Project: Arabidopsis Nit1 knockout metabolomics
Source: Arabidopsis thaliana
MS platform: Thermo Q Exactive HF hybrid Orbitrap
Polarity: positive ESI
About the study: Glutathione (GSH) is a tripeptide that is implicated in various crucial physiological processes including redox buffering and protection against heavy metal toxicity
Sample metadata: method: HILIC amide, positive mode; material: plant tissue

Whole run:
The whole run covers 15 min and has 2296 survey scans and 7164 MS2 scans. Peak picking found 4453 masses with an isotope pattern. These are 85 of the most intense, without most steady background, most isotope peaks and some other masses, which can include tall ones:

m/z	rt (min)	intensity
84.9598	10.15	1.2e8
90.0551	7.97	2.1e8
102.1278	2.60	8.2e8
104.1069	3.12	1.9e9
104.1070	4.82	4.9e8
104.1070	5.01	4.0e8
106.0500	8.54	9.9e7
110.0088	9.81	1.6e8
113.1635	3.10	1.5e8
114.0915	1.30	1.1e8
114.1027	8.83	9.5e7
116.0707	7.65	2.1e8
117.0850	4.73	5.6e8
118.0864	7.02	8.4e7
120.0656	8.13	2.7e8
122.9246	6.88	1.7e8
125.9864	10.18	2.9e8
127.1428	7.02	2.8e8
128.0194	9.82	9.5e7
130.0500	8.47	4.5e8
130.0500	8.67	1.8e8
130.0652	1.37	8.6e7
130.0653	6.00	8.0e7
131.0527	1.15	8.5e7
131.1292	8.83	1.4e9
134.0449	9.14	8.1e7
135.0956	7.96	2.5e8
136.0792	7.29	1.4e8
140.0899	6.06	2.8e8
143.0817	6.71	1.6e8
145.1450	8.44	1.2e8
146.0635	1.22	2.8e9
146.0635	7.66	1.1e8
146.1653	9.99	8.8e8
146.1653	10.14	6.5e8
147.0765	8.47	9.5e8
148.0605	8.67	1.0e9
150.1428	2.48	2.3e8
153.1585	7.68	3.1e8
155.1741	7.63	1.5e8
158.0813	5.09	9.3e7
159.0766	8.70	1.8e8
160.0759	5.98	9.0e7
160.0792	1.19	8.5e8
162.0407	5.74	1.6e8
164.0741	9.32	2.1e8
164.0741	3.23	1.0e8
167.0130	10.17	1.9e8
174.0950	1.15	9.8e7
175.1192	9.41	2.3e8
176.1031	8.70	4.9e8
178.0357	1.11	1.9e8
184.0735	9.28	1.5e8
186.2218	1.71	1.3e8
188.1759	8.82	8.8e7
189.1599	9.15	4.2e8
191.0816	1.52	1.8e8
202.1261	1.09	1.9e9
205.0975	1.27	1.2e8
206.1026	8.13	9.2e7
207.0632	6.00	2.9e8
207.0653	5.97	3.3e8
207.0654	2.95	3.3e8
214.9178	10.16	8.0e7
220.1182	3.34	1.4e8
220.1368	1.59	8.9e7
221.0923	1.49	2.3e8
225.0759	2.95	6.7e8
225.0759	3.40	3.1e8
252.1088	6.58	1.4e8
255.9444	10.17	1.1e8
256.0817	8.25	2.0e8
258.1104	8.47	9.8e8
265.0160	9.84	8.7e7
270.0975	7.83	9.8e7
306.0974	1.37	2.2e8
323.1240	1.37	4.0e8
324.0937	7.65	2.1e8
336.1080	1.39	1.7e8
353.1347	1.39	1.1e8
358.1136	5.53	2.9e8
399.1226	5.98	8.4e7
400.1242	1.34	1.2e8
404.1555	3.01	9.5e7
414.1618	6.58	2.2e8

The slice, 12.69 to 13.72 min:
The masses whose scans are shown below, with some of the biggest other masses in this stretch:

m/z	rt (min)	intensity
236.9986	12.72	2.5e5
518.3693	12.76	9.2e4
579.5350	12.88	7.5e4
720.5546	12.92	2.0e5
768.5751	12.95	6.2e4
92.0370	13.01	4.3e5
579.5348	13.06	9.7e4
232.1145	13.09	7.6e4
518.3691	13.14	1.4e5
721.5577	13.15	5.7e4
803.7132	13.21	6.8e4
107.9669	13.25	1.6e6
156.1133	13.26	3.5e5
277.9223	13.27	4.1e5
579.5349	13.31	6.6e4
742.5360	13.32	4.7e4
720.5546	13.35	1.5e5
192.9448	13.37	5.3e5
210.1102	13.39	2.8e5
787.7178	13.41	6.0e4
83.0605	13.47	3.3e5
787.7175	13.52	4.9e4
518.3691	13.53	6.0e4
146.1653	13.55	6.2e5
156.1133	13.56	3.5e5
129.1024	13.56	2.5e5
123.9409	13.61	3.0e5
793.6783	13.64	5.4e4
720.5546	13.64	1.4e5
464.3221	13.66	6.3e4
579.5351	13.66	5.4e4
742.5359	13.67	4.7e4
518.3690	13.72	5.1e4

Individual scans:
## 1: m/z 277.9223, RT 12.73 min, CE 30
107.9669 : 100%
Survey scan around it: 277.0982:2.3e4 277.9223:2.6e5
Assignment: Reads as inorganic or metal-containing ion. Estimated probability 0.65.

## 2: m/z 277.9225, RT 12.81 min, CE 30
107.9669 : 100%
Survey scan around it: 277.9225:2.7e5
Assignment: Reads as inorganic or metal-containing ion. Estimated probability 0.65.

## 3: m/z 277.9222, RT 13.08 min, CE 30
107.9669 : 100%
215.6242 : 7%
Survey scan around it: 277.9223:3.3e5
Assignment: Probably not a sample metabolite as such: salt cluster ion, N3O9Na4+. Estimated probability 0.97.

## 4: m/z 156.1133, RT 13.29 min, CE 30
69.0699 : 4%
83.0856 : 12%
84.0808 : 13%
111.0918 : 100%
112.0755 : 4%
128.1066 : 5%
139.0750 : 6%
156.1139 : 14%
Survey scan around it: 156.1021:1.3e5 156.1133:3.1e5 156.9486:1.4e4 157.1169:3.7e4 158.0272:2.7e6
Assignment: Ion C7H14N3O+, likely [M+H]+ of C7H13N3O; structure open. Estimated probability 0.72.
Peak formulas, by exact mass: m/z 156.1139 precursor; m/z 112.0755 C6H10NO+ (loss of CH4N2); m/z 111.0918 C6H11N2+ (loss of CH3NO); m/z 84.0808 C5H10N+ (loss of C2H4N2O); m/z 83.0856 C6H11+ (loss of CH3N3O); m/z 69.0699 C5H9+ (loss of C2H5N3O)

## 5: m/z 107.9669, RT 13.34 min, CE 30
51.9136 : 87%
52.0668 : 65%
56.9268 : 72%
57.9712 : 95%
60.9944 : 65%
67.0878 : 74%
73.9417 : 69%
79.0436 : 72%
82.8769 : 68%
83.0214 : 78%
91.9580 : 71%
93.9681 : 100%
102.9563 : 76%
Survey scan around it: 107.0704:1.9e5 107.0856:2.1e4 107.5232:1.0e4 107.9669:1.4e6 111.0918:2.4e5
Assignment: Reads as inorganic or metal-containing ion. Estimated probability 0.65.

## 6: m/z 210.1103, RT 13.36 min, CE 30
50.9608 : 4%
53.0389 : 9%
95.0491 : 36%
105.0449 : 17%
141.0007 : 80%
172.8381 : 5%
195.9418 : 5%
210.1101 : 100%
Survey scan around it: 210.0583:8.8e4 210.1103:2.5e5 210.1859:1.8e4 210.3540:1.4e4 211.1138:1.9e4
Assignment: Composition C9H17NNaO3+; not identified further. This ion alone may not settle the call.

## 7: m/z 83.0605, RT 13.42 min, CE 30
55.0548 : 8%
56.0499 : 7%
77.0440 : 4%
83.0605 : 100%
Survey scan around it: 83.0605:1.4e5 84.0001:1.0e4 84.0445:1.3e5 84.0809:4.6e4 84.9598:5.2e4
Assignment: Ion C4H7N2+, likely [M+H]+ of C4H6N2; structure open.

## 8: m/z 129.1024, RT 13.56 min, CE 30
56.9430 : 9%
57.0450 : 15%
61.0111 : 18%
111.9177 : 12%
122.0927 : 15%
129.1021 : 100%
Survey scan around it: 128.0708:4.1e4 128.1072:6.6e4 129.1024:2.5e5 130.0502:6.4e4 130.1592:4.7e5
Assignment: Best ion formula, uncertain: C6H13N2O+.

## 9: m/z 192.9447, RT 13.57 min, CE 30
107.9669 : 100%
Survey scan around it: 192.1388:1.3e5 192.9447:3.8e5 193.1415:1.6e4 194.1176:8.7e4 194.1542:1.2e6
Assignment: Reads as inorganic or metal-containing ion. Estimated probability 0.65.

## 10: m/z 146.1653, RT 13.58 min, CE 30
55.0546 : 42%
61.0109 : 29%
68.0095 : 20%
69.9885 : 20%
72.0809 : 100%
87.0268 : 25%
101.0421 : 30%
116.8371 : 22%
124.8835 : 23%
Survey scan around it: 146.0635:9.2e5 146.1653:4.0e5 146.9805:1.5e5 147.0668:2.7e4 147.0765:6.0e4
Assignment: [M+H]+ of C7H19N3; best candidate, uncertain: spermidine, NCCCCNCCCN. The spectrum may be mixed.

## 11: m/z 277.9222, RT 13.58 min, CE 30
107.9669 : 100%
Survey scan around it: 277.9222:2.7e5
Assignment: Probably not a sample metabolite as such: salt cluster ion, N3O9Na4+. Estimated probability 0.97.

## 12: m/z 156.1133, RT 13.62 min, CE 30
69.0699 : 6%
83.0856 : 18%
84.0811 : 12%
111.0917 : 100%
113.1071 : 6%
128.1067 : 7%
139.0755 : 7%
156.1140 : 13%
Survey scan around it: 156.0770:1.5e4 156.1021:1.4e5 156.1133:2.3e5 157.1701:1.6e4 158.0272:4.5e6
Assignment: Ion C7H14N3O+, likely [M+H]+ of C7H13N3O; structure open. Estimated probability 0.71. Likely class: Carboxylic acids and derivatives.
Peak formulas, by exact mass: m/z 156.1140 precursor; m/z 113.1071 C6H13N2+ (loss of HNCO); m/z 111.0917 C6H11N2+ (loss of CH3NO); m/z 84.0811 C5H10N+ (loss of C2H4N2O); m/z 83.0856 C6H11+ (loss of CH3N3O); m/z 69.0699 C5H9+ (loss of C2H5N3O)

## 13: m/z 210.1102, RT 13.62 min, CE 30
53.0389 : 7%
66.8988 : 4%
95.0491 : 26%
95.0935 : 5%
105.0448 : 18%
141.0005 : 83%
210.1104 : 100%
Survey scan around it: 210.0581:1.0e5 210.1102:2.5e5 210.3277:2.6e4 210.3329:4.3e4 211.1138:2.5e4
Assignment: Composition C9H17NNaO3+; not identified further. This ion alone may not settle the call.

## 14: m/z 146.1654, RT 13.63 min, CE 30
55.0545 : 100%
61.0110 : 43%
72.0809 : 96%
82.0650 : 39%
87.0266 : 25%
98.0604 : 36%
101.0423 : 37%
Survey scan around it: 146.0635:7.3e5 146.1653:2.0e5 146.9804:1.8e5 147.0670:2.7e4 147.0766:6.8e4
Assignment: [M+H]+ of C7H19N3; best candidate, uncertain: spermidine, NCCCCNCCCN. Estimated probability 0.60. The spectrum may be mixed.
Peak formulas, by exact mass: m/z 72.0809 C4H10N+ (loss of C3H10N2); m/z 55.0545 C4H7+
Candidates for C7H19N3 [M+H]+, with the chance of each: spermidine, NCCCCNCCCN (0.60); not listed (0.40)

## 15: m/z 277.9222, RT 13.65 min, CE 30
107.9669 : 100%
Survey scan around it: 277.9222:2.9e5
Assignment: Reads as inorganic or metal-containing ion. Estimated probability 0.65.

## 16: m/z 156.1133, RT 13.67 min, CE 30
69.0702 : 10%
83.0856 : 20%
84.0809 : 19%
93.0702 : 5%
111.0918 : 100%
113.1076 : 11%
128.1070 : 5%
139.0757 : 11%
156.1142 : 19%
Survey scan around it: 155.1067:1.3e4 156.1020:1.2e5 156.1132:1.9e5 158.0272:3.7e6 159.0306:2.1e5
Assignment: Ion C7H14N3O+, likely [M+H]+ of C7H13N3O; structure open. Estimated probability 0.71.
Peak formulas, by exact mass: m/z 156.1142 precursor; m/z 113.1076 C6H13N2+ (loss of HNCO); m/z 111.0918 C6H11N2+ (loss of CH3NO); m/z 84.0809 C5H10N+ (loss of C2H4N2O); m/z 83.0856 C6H11+ (loss of CH3N3O); m/z 69.0702 C5H9+ (loss of C2H5N3O)

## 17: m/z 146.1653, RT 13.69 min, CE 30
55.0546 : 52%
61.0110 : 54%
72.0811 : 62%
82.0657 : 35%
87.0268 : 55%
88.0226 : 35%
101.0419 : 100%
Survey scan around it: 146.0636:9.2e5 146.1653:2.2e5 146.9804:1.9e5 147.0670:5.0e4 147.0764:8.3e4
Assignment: Best ion formula, uncertain: C7H20N3+. Much of the strong signal is not assigned to this ion. The spectrum may be mixed.

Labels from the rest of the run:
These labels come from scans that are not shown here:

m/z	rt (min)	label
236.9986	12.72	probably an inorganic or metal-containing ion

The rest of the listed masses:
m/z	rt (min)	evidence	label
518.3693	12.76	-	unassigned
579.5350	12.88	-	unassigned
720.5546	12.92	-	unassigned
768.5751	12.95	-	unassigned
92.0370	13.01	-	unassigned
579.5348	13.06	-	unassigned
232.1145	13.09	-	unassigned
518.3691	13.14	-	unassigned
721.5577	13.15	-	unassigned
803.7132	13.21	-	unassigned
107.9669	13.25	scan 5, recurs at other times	probably an inorganic or metal-containing ion (perhaps background, or a peak's tail)
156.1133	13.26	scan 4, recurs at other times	probably C7H13N3O [M+H]+ (perhaps background, or a peak's tail)
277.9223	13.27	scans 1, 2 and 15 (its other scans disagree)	probably an inorganic or metal-containing ion
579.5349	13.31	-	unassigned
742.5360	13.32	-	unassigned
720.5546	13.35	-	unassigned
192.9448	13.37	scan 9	probably an inorganic or metal-containing ion
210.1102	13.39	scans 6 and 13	probably C9H17NNaO3+
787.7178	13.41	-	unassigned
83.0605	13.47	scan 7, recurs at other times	probably C4H6N2 [M+H]+ (perhaps background, or a peak's tail)
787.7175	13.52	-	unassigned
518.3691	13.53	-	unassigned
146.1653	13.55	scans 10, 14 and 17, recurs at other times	tentatively spermidine, C7H19N3 [M+H]+ (the spectrum may be mixed) (perhaps background, or a peak's tail)
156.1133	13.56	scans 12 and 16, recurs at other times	probably C7H13N3O [M+H]+ (perhaps background, or a peak's tail)
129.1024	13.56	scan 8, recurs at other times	tentatively C6H13N2O+ (perhaps background, or a peak's tail)
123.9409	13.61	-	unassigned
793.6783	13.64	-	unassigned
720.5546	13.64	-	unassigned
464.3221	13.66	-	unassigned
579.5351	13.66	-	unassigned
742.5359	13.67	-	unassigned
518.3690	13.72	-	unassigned